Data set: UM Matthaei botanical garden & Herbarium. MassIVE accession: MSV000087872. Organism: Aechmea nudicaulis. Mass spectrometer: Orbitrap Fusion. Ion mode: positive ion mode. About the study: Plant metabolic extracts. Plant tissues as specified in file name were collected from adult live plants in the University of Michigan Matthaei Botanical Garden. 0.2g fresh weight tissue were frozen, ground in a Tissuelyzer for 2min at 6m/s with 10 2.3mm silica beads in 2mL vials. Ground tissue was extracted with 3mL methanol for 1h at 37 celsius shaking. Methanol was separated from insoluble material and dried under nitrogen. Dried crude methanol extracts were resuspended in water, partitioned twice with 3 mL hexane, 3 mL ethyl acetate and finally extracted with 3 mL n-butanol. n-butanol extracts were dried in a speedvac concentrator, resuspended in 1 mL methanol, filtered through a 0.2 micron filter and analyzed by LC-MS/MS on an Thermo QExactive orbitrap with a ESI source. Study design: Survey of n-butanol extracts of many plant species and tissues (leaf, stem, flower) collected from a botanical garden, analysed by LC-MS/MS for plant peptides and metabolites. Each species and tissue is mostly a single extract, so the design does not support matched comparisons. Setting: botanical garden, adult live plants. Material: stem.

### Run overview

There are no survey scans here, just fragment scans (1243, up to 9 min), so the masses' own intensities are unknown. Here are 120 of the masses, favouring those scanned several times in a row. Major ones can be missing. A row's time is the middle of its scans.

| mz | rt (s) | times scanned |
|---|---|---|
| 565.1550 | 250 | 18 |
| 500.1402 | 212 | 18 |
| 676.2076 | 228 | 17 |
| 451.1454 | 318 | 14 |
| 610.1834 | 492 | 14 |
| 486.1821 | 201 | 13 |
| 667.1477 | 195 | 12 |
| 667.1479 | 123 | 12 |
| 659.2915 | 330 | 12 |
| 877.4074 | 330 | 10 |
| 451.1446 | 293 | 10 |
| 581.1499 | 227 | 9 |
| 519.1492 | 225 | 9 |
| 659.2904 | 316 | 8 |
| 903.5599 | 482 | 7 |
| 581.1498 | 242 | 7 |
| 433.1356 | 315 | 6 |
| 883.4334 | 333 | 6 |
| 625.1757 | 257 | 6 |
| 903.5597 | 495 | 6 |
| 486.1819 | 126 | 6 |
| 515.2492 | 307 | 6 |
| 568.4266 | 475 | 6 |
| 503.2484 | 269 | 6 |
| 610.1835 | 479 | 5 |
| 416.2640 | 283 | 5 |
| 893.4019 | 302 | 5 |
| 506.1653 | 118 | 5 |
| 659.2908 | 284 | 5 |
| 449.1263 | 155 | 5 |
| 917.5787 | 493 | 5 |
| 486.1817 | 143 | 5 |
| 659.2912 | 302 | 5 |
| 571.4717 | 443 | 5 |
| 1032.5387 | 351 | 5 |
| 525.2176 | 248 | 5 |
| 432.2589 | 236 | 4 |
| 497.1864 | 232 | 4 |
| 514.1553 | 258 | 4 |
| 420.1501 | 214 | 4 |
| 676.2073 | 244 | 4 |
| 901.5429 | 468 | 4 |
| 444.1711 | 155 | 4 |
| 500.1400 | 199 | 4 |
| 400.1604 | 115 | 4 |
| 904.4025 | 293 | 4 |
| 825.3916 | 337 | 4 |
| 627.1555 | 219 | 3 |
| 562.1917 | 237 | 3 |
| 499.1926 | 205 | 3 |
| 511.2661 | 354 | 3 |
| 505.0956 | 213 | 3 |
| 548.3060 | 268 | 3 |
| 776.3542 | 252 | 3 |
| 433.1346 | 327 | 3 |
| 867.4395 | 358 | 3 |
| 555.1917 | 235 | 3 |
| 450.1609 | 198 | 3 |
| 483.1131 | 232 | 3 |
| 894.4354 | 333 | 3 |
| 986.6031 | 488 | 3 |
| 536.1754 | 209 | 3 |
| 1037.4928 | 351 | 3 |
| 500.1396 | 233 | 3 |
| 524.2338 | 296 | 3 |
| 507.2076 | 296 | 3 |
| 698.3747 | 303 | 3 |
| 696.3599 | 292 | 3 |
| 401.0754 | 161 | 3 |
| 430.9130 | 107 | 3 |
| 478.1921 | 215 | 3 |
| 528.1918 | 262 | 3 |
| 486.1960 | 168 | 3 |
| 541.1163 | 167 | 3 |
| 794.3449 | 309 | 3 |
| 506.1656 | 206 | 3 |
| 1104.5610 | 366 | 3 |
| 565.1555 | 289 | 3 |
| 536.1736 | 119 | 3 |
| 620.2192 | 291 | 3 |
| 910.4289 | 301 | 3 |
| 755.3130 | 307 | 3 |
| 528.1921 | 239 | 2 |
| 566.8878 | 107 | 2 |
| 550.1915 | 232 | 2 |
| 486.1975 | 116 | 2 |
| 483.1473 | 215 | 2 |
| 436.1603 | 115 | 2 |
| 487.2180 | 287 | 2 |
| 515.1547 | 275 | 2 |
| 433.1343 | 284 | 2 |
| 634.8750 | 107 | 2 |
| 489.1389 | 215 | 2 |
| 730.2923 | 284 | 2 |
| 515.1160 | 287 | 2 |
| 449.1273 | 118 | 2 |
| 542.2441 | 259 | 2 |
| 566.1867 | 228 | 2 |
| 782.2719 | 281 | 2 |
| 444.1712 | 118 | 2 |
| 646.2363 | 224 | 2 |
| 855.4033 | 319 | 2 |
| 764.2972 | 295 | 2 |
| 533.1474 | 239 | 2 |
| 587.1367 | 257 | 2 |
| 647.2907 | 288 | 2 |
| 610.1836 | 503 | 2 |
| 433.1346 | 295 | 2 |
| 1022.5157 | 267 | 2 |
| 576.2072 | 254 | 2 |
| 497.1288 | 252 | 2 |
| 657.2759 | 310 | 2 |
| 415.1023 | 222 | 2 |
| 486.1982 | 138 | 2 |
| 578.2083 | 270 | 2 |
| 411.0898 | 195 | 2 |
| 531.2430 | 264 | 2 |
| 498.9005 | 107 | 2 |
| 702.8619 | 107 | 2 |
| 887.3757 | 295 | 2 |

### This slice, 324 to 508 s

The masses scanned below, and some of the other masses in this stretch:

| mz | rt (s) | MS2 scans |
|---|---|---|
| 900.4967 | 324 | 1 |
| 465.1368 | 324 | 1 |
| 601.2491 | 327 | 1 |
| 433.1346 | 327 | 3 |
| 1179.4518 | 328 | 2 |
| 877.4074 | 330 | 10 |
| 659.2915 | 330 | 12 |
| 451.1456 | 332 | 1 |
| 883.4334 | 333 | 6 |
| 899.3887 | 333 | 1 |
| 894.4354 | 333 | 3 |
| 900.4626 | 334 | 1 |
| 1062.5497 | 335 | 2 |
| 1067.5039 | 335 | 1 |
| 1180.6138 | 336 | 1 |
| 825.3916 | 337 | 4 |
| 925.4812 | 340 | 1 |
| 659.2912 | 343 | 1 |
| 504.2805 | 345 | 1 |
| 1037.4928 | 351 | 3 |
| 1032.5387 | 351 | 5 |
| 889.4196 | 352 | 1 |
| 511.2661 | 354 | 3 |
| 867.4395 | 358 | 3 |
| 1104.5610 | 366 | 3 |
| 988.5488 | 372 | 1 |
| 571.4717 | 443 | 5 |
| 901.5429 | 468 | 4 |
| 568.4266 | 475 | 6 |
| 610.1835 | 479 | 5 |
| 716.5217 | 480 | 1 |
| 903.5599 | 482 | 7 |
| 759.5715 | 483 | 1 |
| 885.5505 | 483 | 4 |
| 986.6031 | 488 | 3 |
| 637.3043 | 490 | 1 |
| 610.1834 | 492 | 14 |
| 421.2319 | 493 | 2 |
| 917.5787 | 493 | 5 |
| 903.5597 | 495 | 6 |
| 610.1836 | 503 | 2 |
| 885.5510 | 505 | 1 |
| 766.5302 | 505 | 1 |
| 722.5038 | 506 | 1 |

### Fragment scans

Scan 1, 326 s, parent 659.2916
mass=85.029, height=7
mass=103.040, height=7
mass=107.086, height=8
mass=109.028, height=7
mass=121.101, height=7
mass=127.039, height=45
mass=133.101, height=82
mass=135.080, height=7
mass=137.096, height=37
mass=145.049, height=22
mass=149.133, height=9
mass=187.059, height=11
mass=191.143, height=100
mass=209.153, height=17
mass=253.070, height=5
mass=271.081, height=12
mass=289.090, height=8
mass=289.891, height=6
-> The ion is C31H47O15+. Confidence 0.99.
Peak assignments: m/z 85.029 C4H5O2+; m/z 103.040 C4H7O3+; m/z 107.086 C8H11+; m/z 109.028 C6H5O2+; m/z 121.101 C9H13+; m/z 133.101 C10H13+; m/z 135.080 C9H11O+; m/z 137.096 C9H13O+; m/z 149.133 C11H17+; m/z 187.059 C8H11O5+; m/z 191.143 C13H19O+; m/z 209.153 C13H21O2+; m/z 253.070 C12H13O6+; m/z 271.081 C12H15O7+

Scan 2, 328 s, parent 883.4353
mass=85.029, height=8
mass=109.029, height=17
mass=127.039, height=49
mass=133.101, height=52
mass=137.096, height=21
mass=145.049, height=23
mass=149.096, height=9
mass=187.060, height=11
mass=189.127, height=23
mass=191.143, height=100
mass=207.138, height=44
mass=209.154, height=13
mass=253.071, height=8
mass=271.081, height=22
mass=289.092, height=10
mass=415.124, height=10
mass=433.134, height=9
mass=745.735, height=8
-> Low-mass fragments fit 149.096 C10H13O+, 137.096 C9H13O+, 133.101 C10H13+, 109.029 C6H5O2+, 85.029 C4H5O2+.

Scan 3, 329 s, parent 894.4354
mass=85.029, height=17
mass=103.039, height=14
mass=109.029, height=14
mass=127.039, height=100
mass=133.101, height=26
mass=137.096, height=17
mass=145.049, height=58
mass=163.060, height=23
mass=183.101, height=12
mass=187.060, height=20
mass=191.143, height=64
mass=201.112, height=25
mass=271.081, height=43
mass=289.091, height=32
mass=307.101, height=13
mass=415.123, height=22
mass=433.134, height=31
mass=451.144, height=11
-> Low-mass fragments fit 137.096 C9H13O+, 133.101 C10H13+, 109.029 C6H5O2+, 103.039 C4H7O3+, 85.029 C4H5O2+.

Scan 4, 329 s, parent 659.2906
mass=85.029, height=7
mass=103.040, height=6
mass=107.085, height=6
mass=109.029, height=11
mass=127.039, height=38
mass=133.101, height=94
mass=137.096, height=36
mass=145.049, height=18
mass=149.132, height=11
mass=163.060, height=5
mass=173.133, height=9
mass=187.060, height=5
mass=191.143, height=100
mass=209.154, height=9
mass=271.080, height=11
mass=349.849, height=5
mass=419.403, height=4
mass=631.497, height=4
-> C31H47O15+; most likely C31H46O15 as [M+H]+. No structure assigned. Confidence 0.86.
Peak assignments: m/z 85.029 C4H5O2+; m/z 103.040 C4H7O3+; m/z 107.085 C8H11+; m/z 109.029 C6H5O2+; m/z 133.101 C10H13+; m/z 137.096 C9H13O+; m/z 149.132 C11H17+; m/z 163.060 C6H11O5+; m/z 173.133 C13H17+; m/z 187.060 C8H11O5+; m/z 191.143 C13H19O+; m/z 209.154 C13H21O2+; m/z 271.080 C12H15O7+

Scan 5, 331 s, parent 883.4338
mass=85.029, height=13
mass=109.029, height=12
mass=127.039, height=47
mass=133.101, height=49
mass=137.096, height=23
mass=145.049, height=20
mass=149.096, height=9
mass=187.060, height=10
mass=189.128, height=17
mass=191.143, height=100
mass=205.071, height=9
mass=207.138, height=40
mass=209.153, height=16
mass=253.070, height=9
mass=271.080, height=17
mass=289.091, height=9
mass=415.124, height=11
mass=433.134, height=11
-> Low-mass fragments fit 149.096 C10H13O+, 137.096 C9H13O+, 133.101 C10H13+, 109.029 C6H5O2+, 85.029 C4H5O2+.

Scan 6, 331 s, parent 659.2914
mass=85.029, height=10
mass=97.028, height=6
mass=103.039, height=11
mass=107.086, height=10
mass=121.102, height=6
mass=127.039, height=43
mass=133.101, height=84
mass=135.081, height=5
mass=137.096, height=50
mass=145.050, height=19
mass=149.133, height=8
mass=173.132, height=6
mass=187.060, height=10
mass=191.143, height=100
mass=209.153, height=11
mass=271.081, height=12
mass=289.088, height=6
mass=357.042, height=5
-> C31H47O15+; most likely C31H46O15 as [M+H]+. No structure assigned. Confidence 0.86.
Peak assignments: m/z 85.029 C4H5O2+; m/z 97.028 C5H5O2+; m/z 103.039 C4H7O3+; m/z 107.086 C8H11+; m/z 121.102 C9H13+; m/z 133.101 C10H13+; m/z 135.081 C9H11O+; m/z 137.096 C9H13O+; m/z 149.133 C11H17+; m/z 173.132 C13H17+; m/z 187.060 C8H11O5+; m/z 191.143 C13H19O+; m/z 209.153 C13H21O2+; m/z 271.081 C12H15O7+

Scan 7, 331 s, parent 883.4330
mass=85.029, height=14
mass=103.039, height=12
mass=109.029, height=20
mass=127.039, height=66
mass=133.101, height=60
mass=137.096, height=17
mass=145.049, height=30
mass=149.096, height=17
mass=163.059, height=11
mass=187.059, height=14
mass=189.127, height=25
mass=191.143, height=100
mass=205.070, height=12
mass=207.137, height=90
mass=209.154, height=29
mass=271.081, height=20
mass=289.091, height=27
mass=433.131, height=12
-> Low-mass fragments fit 137.096 C9H13O+, 133.101 C10H13+, 109.029 C6H5O2+, 103.039 C4H7O3+, 85.029 C4H5O2+.

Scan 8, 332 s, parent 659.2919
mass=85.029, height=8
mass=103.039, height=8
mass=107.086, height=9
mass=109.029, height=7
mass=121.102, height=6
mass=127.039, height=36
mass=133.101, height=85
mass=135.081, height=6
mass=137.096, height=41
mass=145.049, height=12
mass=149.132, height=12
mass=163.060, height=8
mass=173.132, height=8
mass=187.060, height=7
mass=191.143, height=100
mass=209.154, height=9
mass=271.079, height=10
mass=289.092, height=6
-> C31H47O15+; most likely C31H46O15 as [M+H]+. No structure assigned. Confidence 0.86.
Peak assignments: m/z 85.029 C4H5O2+; m/z 103.039 C4H7O3+; m/z 107.086 C8H11+; m/z 109.029 C6H5O2+; m/z 121.102 C9H13+; m/z 133.101 C10H13+; m/z 135.081 C9H11O+; m/z 137.096 C9H13O+; m/z 149.132 C11H17+; m/z 163.060 C6H11O5+; m/z 173.132 C13H17+; m/z 187.060 C8H11O5+; m/z 191.143 C13H19O+; m/z 209.154 C13H21O2+; m/z 289.092 C12H17O8+

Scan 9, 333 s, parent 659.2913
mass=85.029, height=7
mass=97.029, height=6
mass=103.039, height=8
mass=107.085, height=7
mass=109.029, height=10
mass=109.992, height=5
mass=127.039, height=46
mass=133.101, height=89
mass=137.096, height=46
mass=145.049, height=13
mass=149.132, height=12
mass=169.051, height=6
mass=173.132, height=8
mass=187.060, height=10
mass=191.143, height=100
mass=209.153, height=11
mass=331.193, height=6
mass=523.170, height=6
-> C31H47O15+; most likely C31H46O15 as [M+H]+. No structure assigned. Confidence 0.85.
Peak assignments: m/z 85.029 C4H5O2+; m/z 97.029 C5H5O2+; m/z 103.039 C4H7O3+; m/z 107.085 C8H11+; m/z 109.029 C6H5O2+; m/z 133.101 C10H13+; m/z 137.096 C9H13O+; m/z 149.132 C11H17+; m/z 173.132 C13H17+; m/z 187.060 C8H11O5+; m/z 191.143 C13H19O+; m/z 209.153 C13H21O2+

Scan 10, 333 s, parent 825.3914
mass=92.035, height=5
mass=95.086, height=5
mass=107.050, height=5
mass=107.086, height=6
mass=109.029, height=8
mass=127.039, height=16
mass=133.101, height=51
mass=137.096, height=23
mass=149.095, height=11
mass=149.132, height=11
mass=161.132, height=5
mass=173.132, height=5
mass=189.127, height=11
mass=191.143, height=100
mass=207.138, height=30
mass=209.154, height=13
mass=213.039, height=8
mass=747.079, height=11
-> Low-mass fragments fit 173.132 C13H17+, 161.132 C12H17+, 149.132 C11H17+, 133.101 C10H13+, 109.029 C6H5O2+, 107.086 C8H11+.

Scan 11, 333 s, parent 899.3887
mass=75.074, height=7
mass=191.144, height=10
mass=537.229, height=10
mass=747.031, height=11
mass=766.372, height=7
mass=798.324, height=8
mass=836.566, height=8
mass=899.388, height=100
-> Ion formula probably C41H64NaO20+. This ion alone may not settle the call. Confidence 0.76.
Peak assignments: m/z 191.144 C13H19O+; m/z 537.229 C25H38NaO11+; m/z 766.372 C37H59NaO15+•; m/z 798.324 C36H55NaO18+•; m/z 899.388 C41H64NaO20+ (precursor)

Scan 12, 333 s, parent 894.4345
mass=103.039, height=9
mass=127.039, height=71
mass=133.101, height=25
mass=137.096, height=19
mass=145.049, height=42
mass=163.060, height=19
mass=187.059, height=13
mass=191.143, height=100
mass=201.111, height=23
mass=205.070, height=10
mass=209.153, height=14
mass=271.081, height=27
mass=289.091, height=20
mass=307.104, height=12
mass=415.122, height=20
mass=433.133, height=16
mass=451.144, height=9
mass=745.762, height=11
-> Ion formula probably C41H68NO20+. This ion alone may not settle the call. Confidence 0.68.
Peak assignments: m/z 103.039 C4H7O3+; m/z 133.101 C10H13+; m/z 137.096 C9H13O+; m/z 163.060 C6H11O5+; m/z 187.059 C8H11O5+; m/z 191.143 C13H19O+; m/z 201.111 C10H17O4+; m/z 205.070 C8H13O6+; m/z 209.153 C13H21O2+; m/z 271.081 C12H15O7+; m/z 289.091 C12H17O8+; m/z 307.104 C15H17NO6+•; m/z 415.122 C18H23O11+; m/z 433.133 C18H25O12+; m/z 451.144 C18H27O13+

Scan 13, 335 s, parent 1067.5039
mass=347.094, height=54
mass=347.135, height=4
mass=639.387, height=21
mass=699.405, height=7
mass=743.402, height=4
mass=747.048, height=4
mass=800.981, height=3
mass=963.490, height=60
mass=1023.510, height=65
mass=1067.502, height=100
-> Ion formula probably C51H80NaO22+. This ion alone may not settle the call. Confidence 0.79.
Peak assignments: m/z 347.094 C12H20NaO10+; m/z 699.405 C38H60NaO10+; m/z 1023.510 C50H80NaO20+ (CO2 lost); m/z 1067.502 C51H80NaO22+ (precursor)

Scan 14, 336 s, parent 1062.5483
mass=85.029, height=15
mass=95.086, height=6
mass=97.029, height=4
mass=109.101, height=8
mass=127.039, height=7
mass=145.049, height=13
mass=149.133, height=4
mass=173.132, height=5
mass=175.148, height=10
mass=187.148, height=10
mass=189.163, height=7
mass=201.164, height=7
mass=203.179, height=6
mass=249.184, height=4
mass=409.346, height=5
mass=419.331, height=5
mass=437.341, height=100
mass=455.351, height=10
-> C51H84NO22+; most likely C51H80O22 as [M+NH4]+. No structure assigned. A better scan would help confirm this. Confidence 0.89.
Peak assignments: m/z 85.029 C4H5O2+; m/z 95.086 C7H11+; m/z 109.101 C8H13+; m/z 149.133 C11H17+; m/z 173.132 C13H17+; m/z 175.148 C13H19+; m/z 187.148 C14H19+; m/z 189.163 C14H21+; m/z 201.164 C15H21+; m/z 203.179 C15H23+; m/z 249.184 C16H25O2+; m/z 409.346 C29H45O+; m/z 419.331 C30H43O+; m/z 437.341 C30H45O2+; m/z 455.351 C30H47O3+

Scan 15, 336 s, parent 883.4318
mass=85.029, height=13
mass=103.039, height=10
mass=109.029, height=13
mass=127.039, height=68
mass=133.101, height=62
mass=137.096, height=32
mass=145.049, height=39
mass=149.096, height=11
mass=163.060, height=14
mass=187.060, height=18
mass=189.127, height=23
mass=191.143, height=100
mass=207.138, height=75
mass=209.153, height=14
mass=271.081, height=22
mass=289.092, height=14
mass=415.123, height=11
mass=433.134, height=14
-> Low-mass fragments fit 149.096 C10H13O+, 137.096 C9H13O+, 133.101 C10H13+, 109.029 C6H5O2+, 103.039 C4H7O3+, 85.029 C4H5O2+.

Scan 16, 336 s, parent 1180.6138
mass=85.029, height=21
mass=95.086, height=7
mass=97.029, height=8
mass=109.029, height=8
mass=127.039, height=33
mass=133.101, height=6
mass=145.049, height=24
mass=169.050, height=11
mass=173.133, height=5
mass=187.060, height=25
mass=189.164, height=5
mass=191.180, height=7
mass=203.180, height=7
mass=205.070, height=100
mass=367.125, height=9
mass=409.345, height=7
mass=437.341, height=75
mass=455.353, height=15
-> C56H94NO25+; most likely C56H90O25 as [M+NH4]+. No structure assigned. Confidence 0.96. Class: Prenol lipids.
Peak assignments: m/z 85.029 C4H5O2+; m/z 95.086 C7H11+; m/z 97.029 C5H5O2+; m/z 109.029 C6H5O2+; m/z 133.101 C10H13+; m/z 169.050 C8H9O4+; m/z 173.133 C13H17+; m/z 187.060 C8H11O5+; m/z 189.164 C14H21+; m/z 191.180 C14H23+; m/z 203.180 C15H23+; m/z 205.070 C8H13O6+; m/z 367.125 C14H23O11+; m/z 409.345 C29H45O+; m/z 437.341 C30H45O2+; m/z 455.353 C30H47O3+

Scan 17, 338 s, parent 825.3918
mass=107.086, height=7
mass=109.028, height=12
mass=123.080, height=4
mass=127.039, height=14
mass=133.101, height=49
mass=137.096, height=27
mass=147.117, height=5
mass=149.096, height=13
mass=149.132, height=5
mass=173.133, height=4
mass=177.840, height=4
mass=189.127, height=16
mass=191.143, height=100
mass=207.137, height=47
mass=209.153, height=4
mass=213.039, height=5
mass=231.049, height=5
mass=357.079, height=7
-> Low-mass fragments fit 149.132 C11H17+, 149.096 C10H13O+, 147.117 C11H15+, 137.096 C9H13O+, 133.101 C10H13+, 109.028 C6H5O2+, 107.086 C8H11+.

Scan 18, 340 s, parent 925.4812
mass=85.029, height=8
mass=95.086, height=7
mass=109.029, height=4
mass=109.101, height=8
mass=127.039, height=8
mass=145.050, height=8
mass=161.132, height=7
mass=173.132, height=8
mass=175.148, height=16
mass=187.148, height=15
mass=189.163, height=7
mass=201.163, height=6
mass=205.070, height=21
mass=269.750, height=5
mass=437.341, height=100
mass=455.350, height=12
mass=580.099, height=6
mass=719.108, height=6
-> Ion formula probably C47H73O18+. Confidence 0.78. Class: Prenol lipids.
Peak assignments: m/z 85.029 C4H5O2+; m/z 95.086 C7H11+; m/z 109.029 C6H5O2+; m/z 109.101 C8H13+; m/z 161.132 C12H17+; m/z 173.132 C13H17+; m/z 175.148 C13H19+; m/z 187.148 C14H19+; m/z 189.163 C14H21+; m/z 201.163 C15H21+; m/z 205.070 C8H13O6+; m/z 437.341 C30H45O2+; m/z 455.350 C30H47O3+

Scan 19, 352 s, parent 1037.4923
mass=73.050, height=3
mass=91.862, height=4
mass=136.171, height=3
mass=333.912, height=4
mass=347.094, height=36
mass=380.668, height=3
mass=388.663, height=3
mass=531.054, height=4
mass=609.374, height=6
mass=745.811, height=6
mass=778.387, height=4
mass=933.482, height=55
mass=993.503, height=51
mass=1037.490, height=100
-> C50H78NaO21+; most likely C50H78O21 as [M+Na]+. No structure assigned. Confidence 0.94. Class: Prenol lipids.
Peak assignments: m/z 347.094 C12H20NaO10+; m/z 609.374 C35H54NaO7+; m/z 993.503 C49H78NaO19+ (CO2 lost); m/z 1037.490 C50H78NaO21+ (precursor)

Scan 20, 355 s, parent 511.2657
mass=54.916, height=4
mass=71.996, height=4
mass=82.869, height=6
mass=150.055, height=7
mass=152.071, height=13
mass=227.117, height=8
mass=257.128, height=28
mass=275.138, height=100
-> Formula candidates: C25H39N2O9+, score 0.12. Low-mass fragments fit 152.071 C8H10NO2+.

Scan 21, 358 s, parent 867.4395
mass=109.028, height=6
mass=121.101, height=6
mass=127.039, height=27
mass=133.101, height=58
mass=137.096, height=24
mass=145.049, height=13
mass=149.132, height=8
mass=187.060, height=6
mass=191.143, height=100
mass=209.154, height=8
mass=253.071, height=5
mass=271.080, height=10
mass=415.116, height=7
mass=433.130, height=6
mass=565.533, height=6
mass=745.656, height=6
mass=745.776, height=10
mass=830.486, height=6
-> Ion formula probably C42H68NaO17+. A better scan would help confirm this. Confidence 0.65.
Peak assignments: m/z 109.028 C6H5O2+; m/z 121.101 C9H13+; m/z 133.101 C10H13+; m/z 137.096 C9H13O+; m/z 149.132 C11H17+; m/z 187.060 C8H11O5+; m/z 191.143 C13H19O+; m/z 209.154 C13H21O2+; m/z 253.071 C12H13O6+; m/z 271.080 C12H15O7+

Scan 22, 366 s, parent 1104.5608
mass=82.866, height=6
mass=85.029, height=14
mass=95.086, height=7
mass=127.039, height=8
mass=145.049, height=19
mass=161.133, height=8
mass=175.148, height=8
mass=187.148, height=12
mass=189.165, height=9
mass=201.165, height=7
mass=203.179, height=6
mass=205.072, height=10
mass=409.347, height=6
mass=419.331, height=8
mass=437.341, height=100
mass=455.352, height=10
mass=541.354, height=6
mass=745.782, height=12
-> C53H86NO23+; most likely C53H82O23 as [M+NH4]+. No structure assigned. Confidence 0.91.
Peak assignments: m/z 85.029 C4H5O2+; m/z 95.086 C7H11+; m/z 161.133 C12H17+; m/z 175.148 C13H19+; m/z 187.148 C14H19+; m/z 189.165 C14H21+; m/z 203.179 C15H23+; m/z 409.347 C29H45O+; m/z 419.331 C30H43O+; m/z 437.341 C30H45O2+; m/z 455.352 C30H47O3+

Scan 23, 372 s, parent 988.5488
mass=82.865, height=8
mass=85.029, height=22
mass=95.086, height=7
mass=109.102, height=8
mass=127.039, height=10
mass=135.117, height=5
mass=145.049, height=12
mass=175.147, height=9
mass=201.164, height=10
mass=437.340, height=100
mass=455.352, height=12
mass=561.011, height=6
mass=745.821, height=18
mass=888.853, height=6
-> Ion formula probably C49H82NO19+. Confidence 0.55.
Ranked candidates for C49H78O19 [M+NH4]+: CC(=O)OC1COC(OC2CCC3(C)C(CCC4(C)C3CC=C3C5CC(C)(C)CCC5(C(=O)OC5OC(COC6OC(CO)C(O)C(O)C6O)C(O)C(O)C5O)CCC34C)C2(C)CO)C(O)C1O, p=0.10; CC(=O)OC1C(OC(=O)C23CCC(C)(C)CC2C2=CCC4C5(C)CCC(OC6OCC(O)C(O)C6O)C(C)(CO)C5CCC4(C)C2(C)CC3)OC(COC2OC(CO)C(O)C(O)C2O)C(O)C1O, p=0.06; other, p=0.84
Peak assignments: m/z 85.029 C4H5O2+; m/z 95.086 C7H11+; m/z 109.102 C8H13+; m/z 135.117 C10H15+; m/z 201.164 C15H21+; m/z 437.340 C30H45O2+; m/z 455.352 C30H47O3+

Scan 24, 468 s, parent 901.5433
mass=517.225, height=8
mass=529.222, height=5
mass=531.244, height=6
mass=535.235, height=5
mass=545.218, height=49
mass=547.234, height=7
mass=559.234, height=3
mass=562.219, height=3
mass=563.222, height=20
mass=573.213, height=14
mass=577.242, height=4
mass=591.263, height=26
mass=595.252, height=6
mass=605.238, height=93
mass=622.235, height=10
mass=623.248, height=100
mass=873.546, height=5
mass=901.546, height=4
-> Ion formula probably C55H73N4O7+. Confidence 0.64.
Ranked candidates for C55H72N4O7 [M+H]+: C=Cc1c(C)c2cc3nc(c4c5[nH]c(cc6nc(cc1[nH]2)C(C=O)=C6CC)c(C)c5C(=O)C4(O)C(=O)OC)C(CCC(=O)OCC=C(C)CCCC(C)CCCC(C)CCCC(C)C)C3C, p=0.43; other, p=0.57
Peak assignments: m/z 535.235 C32H31N4O4+; m/z 545.218 C33H29N4O4+; m/z 547.234 C33H31N4O4+; m/z 573.213 C34H29N4O5+; m/z 591.263 C37H37NO6+•; m/z 595.252 C34H35N4O6+; m/z 605.238 C35H33N4O6+; m/z 623.248 C35H35N4O7+; m/z 901.546 C55H73N4O7+ (precursor)

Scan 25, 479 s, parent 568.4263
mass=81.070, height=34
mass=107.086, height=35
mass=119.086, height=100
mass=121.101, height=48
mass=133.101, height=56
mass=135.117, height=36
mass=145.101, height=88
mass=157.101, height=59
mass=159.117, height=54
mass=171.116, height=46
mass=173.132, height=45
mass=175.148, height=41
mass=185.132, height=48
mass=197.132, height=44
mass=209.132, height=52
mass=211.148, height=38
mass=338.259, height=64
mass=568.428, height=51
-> Formula candidates: C38H54N3O+, score 0.29. Low-mass fragments fit 173.132 C13H17+, 171.116 C13H15+, 159.117 C12H15+, 157.101 C12H13+, 145.101 C11H13+, 135.117 C10H15+, 133.101 C10H13+, 121.101 C9H13+, 119.086 C9H11+, 107.086 C8H11+, 81.070 C6H9+.

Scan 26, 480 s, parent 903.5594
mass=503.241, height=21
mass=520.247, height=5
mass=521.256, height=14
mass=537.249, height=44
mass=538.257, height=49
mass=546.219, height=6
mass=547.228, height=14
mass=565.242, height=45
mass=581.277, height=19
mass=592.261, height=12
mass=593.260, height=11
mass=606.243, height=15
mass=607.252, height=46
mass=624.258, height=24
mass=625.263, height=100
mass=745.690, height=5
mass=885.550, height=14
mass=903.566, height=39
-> [M+H]+ of C55H74N4O7; a weak lead is C=Cc1c(C)c2cc3nc(c4c5nc(cc6[nH]c(cc1[nH]2)c(C)c6CC)C(C)=C5C(=O)OC4(O)C(=O)OC)C(CCC(=O)OCC=C(C)CCCC(C)CCCC(C)CCCC(C)C)C3C or something close to it. Confidence 0.62. Class: Tetrapyrroles and derivatives.
Peak assignments: m/z 520.247 C34H34NO4+; m/z 537.249 C32H33N4O4+; m/z 565.242 C33H33N4O5+; m/z 581.277 C34H37N4O5+; m/z 607.252 C35H35N4O6+; m/z 624.258 C35H36N4O7+•; m/z 625.263 C35H37N4O7+; m/z 885.550 C55H73N4O6+ (H2O lost); m/z 903.566 C55H75N4O7+ (precursor)

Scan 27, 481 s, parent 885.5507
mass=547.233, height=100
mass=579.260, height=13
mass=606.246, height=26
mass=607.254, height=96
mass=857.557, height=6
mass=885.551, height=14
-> [M+H]+ of C55H72N4O6; a weak lead is Pheophytin-b, C=Cc1c(C)c2cc3nc(c4c5[nH]c(cc6nc(cc1[nH]2)C(C=O)=C6CC)c(C)c5C(=O)C4C(=O)OC)C(CCC(=O)OCC=C(C)CCCC(C)CCCC(C)CCCC(C)C)C3C or something close to it. Confidence 0.67. Class: Tetrapyrroles and derivatives.
Peak assignments: m/z 547.233 C33H31N4O4+; m/z 579.260 C34H35N4O5+; m/z 606.246 C35H34N4O6+•; m/z 607.254 C35H35N4O6+; m/z 857.557 C54H73N4O5+ (CO lost); m/z 885.551 C55H73N4O6+ (precursor)

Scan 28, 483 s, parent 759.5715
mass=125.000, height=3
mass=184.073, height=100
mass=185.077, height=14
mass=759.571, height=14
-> Lipid PC 34:2 (C42H80NO8P, [M+H]+); chains and positions are not fixed. The selected precursor is its M+1 isotope peak. Confidence 0.92.

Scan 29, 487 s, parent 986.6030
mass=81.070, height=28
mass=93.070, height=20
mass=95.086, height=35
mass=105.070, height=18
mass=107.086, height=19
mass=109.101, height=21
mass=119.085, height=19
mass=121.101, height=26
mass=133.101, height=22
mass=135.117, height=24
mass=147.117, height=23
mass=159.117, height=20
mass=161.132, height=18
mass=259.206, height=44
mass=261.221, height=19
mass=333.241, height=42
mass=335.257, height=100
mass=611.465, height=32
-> Low-mass fragments fit 161.132 C12H17+, 159.117 C12H15+, 147.117 C11H15+, 135.117 C10H15+, 133.101 C10H13+, 121.101 C9H13+, 119.085 C9H11+, 109.101 C8H13+, 107.086 C8H11+, 105.070 C8H9+, 95.086 C7H11+, 93.070 C7H9+, 81.070 C6H9+.

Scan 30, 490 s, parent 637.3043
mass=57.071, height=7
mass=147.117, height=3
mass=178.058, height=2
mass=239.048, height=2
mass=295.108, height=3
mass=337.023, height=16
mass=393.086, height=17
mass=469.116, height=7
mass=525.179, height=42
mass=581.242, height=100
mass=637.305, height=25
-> Ion formula probably C37H41N4O6+. A better scan would help confirm this. Confidence 0.68.
Ranked candidates for C37H40N4O6 [M+H]+: C=Cc1c(C)c2cc3nc(c(CC(=O)OC)c4nc(cc5[nH]c(cc1[nH]2)c(C)c5CC)C(C)=C4C(=O)OC)C(=CCC(=O)OC)C3C, p=0.16; other, p=0.84
Peak assignments: m/z 57.071 C4H9+; m/z 393.086 C24H13N2O4+; m/z 469.116 C25H17N4O6+ (C12H24 lost); m/z 581.242 C33H33N4O6+ (C4H8 lost); m/z 637.305 C37H41N4O6+ (precursor)

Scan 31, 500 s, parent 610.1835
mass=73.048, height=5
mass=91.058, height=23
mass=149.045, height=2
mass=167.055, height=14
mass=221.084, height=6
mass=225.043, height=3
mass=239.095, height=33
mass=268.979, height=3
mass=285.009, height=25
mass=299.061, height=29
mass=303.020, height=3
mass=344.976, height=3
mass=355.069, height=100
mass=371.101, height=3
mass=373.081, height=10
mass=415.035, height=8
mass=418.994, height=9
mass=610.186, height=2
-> Reads as siloxane background ion. Confidence 0.95.

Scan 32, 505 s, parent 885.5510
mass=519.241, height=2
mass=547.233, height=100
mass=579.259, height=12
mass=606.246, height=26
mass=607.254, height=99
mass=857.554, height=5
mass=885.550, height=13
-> [M+H]+ of C55H72N4O6; a weak lead is Pheophytin-b, C=Cc1c(C)c2cc3nc(c4c5[nH]c(cc6nc(cc1[nH]2)C(C=O)=C6CC)c(C)c5C(=O)C4C(=O)OC)C(CCC(=O)OCC=C(C)CCCC(C)CCCC(C)CCCC(C)C)C3C or something close to it. Confidence 0.67. Class: Tetrapyrroles and derivatives.
Peak assignments: m/z 547.233 C33H31N4O4+; m/z 579.259 C34H35N4O5+; m/z 606.246 C35H34N4O6+•; m/z 607.254 C35H35N4O6+; m/z 857.554 C54H73N4O5+ (CO lost); m/z 885.550 C55H73N4O6+ (precursor)

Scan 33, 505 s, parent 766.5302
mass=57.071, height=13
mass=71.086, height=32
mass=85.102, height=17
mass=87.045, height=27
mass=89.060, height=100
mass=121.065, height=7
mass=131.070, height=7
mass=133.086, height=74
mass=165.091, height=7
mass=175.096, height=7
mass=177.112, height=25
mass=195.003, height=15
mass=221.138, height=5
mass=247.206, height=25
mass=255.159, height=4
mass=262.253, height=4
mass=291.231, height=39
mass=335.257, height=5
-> [M+NH4]+ of C39H72O13; a weak lead is CCCCCCCCCc1ccc(OCCOCCOCCOCCOCCOCCOCCOCCOCCOCCOCCOCCO)cc1 or something close to it. Confidence 0.53. Class: Phenol ethers.
Ranked candidates for C39H72O13 [M+NH4]+: CCCCCCCCCc1ccc(OCCOCCOCCOCCOCCOCCOCCOCCOCCOCCOCCOCCO)cc1, p=0.34; CCCCCCC(C)(C)c1ccc(OCCOCCOCCOCCOCCOCCOCCOCCOCCOCCOCCOCCO)cc1, p=0.10; CCC(C)CCC(CC)c1ccc(OCCOCCOCCOCCOCCOCCOCCOCCOCCOCCOCCOCCO)cc1, p=0.06; CCCCC(CCCC)c1ccc(OCCOCCOCCOCCOCCOCCOCCOCCOCCOCCOCCOCCO)cc1, p=0.03; other, p=0.47
Peak assignments: m/z 57.071 C4H9+; m/z 71.086 C5H11+; m/z 85.102 C6H13+; m/z 87.045 C4H7O2+; m/z 89.060 C4H9O2+; m/z 121.065 C8H9O+; m/z 131.070 C6H11O3+; m/z 133.086 C6H13O3+; m/z 165.091 C10H13O2+; m/z 175.096 C8H15O4+; m/z 177.112 C8H17O4+; m/z 221.138 C10H21O5+; m/z 247.206 C17H27O+; m/z 255.159 C14H23O4+; m/z 262.253 C18H32N+; m/z 291.231 C19H31O2+; m/z 335.257 C21H35O3+

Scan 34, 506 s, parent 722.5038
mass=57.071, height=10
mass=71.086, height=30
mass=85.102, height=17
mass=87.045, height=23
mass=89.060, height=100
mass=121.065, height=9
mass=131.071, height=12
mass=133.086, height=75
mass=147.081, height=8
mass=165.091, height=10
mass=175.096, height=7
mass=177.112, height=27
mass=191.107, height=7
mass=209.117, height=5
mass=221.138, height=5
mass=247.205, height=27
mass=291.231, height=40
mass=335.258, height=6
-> [M+NH4]+ of C37H68O12; a weak lead is CCCCCCCCCc1ccc(OCCOCCOCCOCCOCCOCCOCCOCCOCCOCCOCCO)cc1 or something close to it. Confidence 0.52. Class: Phenol ethers.
Ranked candidates for C37H68O12 [M+NH4]+: CCCCCCCCCc1ccc(OCCOCCOCCOCCOCCOCCOCCOCCOCCOCCOCCO)cc1, p=0.37; CCCCCCC(C)(C)c1ccc(OCCOCCOCCOCCOCCOCCOCCOCCOCCOCCOCCO)cc1, p=0.11; CCC(C)CCC(CC)c1ccc(OCCOCCOCCOCCOCCOCCOCCOCCOCCOCCOCCO)cc1, p=0.06; other, p=0.46
Peak assignments: m/z 57.071 C4H9+; m/z 71.086 C5H11+; m/z 85.102 C6H13+; m/z 87.045 C4H7O2+; m/z 89.060 C4H9O2+; m/z 121.065 C8H9O+; m/z 131.071 C6H11O3+; m/z 133.086 C6H13O3+; m/z 147.081 C10H11O+; m/z 165.091 C10H13O2+; m/z 175.096 C8H15O4+; m/z 177.112 C8H17O4+; m/z 191.107 C12H15O2+; m/z 209.117 C12H17O3+; m/z 221.138 C10H21O5+; m/z 247.205 C17H27O+; m/z 291.231 C19H31O2+; m/z 335.258 C21H35O3+

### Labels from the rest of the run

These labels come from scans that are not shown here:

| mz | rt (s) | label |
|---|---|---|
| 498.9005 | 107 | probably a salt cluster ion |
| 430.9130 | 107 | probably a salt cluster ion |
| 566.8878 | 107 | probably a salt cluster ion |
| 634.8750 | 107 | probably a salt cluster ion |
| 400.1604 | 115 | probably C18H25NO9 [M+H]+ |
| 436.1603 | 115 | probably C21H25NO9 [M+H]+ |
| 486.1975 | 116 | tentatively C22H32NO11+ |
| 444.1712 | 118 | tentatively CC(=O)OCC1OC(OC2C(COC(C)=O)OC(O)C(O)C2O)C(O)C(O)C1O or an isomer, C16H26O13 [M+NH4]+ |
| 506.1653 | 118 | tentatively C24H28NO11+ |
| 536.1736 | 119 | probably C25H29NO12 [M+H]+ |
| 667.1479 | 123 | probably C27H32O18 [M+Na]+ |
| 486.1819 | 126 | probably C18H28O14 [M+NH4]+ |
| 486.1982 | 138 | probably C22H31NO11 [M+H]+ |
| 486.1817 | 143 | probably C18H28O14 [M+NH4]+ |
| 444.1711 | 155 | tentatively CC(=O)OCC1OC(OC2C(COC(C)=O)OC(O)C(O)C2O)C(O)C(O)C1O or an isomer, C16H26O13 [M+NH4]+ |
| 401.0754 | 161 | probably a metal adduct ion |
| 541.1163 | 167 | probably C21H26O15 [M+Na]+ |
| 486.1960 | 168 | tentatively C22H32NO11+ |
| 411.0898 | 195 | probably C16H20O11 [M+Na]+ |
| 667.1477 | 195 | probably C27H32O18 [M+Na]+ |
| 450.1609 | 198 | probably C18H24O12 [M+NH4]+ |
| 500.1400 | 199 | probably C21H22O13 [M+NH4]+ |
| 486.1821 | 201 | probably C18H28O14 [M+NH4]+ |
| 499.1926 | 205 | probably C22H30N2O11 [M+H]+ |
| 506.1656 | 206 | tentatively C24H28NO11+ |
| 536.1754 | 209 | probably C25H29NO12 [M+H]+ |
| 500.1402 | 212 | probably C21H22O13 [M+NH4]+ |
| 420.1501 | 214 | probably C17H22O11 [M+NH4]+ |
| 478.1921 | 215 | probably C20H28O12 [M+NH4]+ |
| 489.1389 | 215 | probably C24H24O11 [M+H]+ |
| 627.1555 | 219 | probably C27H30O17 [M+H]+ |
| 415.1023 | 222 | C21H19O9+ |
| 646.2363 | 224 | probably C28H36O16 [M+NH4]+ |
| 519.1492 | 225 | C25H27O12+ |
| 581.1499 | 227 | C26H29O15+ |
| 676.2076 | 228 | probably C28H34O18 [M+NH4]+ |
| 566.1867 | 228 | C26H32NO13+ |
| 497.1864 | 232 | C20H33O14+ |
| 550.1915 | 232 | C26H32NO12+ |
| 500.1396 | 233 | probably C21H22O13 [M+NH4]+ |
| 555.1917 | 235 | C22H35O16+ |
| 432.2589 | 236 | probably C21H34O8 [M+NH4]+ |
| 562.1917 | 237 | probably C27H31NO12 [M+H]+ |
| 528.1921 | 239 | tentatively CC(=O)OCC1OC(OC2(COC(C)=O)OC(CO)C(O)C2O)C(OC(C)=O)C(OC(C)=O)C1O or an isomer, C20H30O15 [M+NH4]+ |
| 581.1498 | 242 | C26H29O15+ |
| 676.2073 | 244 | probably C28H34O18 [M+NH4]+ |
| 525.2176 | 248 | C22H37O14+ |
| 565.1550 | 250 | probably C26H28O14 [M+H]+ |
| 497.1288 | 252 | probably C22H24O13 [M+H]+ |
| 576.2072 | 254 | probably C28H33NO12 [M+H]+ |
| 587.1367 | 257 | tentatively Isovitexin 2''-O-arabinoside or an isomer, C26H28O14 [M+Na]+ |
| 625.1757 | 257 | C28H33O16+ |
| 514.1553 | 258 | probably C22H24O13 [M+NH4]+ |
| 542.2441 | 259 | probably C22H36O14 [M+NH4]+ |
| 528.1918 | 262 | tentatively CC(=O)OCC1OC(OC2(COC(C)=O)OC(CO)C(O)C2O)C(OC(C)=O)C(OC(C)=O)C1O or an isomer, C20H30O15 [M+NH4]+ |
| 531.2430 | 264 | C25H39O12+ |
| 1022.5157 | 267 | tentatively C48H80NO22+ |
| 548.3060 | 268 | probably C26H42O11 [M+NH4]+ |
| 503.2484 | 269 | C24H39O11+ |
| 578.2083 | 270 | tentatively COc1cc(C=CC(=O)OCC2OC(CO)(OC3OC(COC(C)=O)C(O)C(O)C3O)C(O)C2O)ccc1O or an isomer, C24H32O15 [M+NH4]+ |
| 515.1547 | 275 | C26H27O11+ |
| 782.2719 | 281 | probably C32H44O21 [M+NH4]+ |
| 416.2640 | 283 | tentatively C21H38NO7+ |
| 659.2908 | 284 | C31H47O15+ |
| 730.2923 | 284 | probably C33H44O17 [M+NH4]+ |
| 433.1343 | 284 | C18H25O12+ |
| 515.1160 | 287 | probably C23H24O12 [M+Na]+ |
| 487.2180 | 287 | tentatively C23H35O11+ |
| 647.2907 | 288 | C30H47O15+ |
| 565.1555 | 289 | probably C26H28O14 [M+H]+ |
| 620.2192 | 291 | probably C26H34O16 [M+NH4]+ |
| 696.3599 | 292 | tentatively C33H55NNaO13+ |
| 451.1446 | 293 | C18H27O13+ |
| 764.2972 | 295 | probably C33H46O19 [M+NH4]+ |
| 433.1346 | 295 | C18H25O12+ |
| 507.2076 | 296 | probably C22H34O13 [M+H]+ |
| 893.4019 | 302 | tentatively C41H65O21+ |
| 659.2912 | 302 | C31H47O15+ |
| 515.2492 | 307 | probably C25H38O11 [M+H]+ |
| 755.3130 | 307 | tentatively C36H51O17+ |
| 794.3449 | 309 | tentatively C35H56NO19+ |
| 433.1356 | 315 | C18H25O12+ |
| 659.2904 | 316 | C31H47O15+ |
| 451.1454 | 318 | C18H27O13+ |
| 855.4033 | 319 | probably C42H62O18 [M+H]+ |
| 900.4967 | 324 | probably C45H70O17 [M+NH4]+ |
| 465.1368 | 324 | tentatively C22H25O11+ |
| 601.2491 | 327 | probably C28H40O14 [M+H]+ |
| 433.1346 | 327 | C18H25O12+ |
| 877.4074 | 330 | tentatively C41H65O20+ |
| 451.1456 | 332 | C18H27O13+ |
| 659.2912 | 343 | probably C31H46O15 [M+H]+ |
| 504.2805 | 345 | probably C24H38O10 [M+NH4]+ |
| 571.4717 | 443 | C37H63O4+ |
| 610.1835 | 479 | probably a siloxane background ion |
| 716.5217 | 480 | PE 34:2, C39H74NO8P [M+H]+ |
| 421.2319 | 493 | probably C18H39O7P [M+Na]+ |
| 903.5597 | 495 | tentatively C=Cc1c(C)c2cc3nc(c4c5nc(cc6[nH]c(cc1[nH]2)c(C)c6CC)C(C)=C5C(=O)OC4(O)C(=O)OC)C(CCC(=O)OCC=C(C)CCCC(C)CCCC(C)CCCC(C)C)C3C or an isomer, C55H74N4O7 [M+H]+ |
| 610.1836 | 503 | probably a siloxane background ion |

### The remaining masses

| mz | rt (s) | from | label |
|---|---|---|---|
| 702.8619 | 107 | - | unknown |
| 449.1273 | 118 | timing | probably [M+Na]+ of the molecule that gives 444.1712 (C16H26O13) |
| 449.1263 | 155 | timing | probably [M+Na]+ of the molecule that gives 444.1711 (C16H26O13) |
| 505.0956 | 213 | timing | probably [M+Na]+ of the molecule that gives 500.1402 (C21H22O13) |
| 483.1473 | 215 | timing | probably [M+Na]+ of the molecule that gives 478.1921 (C20H28O12) |
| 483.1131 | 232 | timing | probably [M+H]+ of the molecule that gives 500.1396 (C21H22O13) |
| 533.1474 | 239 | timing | probably [M+Na]+ of the molecule that gives 528.1921 (C20H30O15) |
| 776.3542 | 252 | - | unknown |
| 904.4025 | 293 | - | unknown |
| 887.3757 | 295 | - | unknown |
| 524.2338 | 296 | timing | probably [M+NH4]+ of the molecule that gives 507.2076 (C22H34O13) |
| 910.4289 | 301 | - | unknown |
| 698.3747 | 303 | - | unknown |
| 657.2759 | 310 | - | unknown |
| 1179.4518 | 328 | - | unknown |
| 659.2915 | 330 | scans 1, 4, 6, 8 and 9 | probably C31H46O15 [M+H]+ |
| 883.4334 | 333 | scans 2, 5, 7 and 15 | unknown |
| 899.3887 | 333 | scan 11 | tentatively C41H64NaO20+ |
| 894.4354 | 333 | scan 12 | tentatively C41H68NO20+ |
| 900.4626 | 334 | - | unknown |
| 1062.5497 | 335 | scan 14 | probably C51H80O22 [M+NH4]+ |
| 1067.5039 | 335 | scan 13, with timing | probably [M+Na]+ of the molecule that gives 1062.5497 (C51H80O22) |
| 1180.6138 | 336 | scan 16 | probably C56H90O25 [M+NH4]+ |
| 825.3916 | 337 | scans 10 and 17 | unknown |
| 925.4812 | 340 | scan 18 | tentatively C47H73O18+ |
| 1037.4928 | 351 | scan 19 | probably C50H78O21 [M+Na]+ |
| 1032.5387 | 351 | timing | probably [M+NH4]+ of the molecule that gives 1037.4928 (C50H78O21) |
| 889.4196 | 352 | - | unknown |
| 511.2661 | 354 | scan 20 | unknown |
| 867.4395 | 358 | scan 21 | tentatively C42H68NaO17+ |
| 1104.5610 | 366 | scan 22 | probably C53H82O23 [M+NH4]+ |
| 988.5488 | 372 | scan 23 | tentatively C49H82NO19+ |
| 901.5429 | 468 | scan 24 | tentatively C55H73N4O7+ |
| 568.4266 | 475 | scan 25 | unknown |
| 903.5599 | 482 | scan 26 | tentatively C=Cc1c(C)c2cc3nc(c4c5nc(cc6[nH]c(cc1[nH]2)c(C)c6CC)C(C)=C5C(=O)OC4(O)C(=O)OC)C(CCC(=O)OCC=C(C)CCCC(C)CCCC(C)CCCC(C)C)C3C or an isomer, C55H74N4O7 [M+H]+ |
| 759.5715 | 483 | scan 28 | perhaps an isotope peak of C42H81NO8P+ |
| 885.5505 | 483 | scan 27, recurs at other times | tentatively Pheophytin-b or an isomer, C55H72N4O6 [M+H]+ (perhaps background, or a peak's tail) |
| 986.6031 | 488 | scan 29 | unknown |
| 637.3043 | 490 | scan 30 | tentatively C37H41N4O6+ |
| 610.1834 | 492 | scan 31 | probably a siloxane background ion |
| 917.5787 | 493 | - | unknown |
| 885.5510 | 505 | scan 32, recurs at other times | tentatively Pheophytin-b or an isomer, C55H72N4O6 [M+H]+ (perhaps background, or a peak's tail) |
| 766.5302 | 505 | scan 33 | tentatively CCCCCCCCCc1ccc(OCCOCCOCCOCCOCCOCCOCCOCCOCCOCCOCCOCCO)cc1 or an isomer, C39H72O13 [M+NH4]+, usually a lab contaminant |
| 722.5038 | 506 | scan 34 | tentatively CCCCCCCCCc1ccc(OCCOCCOCCOCCOCCOCCOCCOCCOCCOCCOCCO)cc1 or an isomer, C37H68O12 [M+NH4]+, usually a lab contaminant |

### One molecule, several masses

- At 118 s, 2 masses probably come from one molecule, tentatively CC(=O)OCC1OC(OC2C(COC(C)=O)OC(O)C(O)C2O)C(O)C(O)C1O or an isomer (C16H26O13): 444.1712 [M+NH4]+ and 449.1273 [M+Na]+.
- At 155 s, 2 masses probably come from one molecule, tentatively CC(=O)OCC1OC(OC2C(COC(C)=O)OC(O)C(O)C2O)C(O)C(O)C1O or an isomer (C16H26O13): 444.1711 [M+NH4]+ and 449.1263 [M+Na]+.
- At 212 s, 2 masses probably come from one molecule, C21H22O13: 500.1402 [M+NH4]+ and 505.0956 [M+Na]+.
- At 215 s, 2 masses probably come from one molecule, C20H28O12: 478.1921 [M+NH4]+ and 483.1473 [M+Na]+.
- At 233 s, 2 masses probably come from one molecule, C21H22O13: 500.1396 [M+NH4]+ and 483.1131 [M+H]+.
- At 239 s, 2 masses probably come from one molecule, tentatively CC(=O)OCC1OC(OC2(COC(C)=O)OC(CO)C(O)C2O)C(OC(C)=O)C(OC(C)=O)C1O or an isomer (C20H30O15): 528.1921 [M+NH4]+ and 533.1474 [M+Na]+.
- At 296 s, 2 masses probably come from one molecule, C22H34O13: 507.2076 [M+H]+ and 524.2338 [M+NH4]+.
- At 335 s, 2 masses probably come from one molecule, C51H80O22: 1062.5497 [M+NH4]+ and 1067.5039 [M+Na]+.
- At 351 s, 2 masses probably come from one molecule, C50H78O21: 1037.4928 [M+Na]+ and 1032.5387 [M+NH4]+.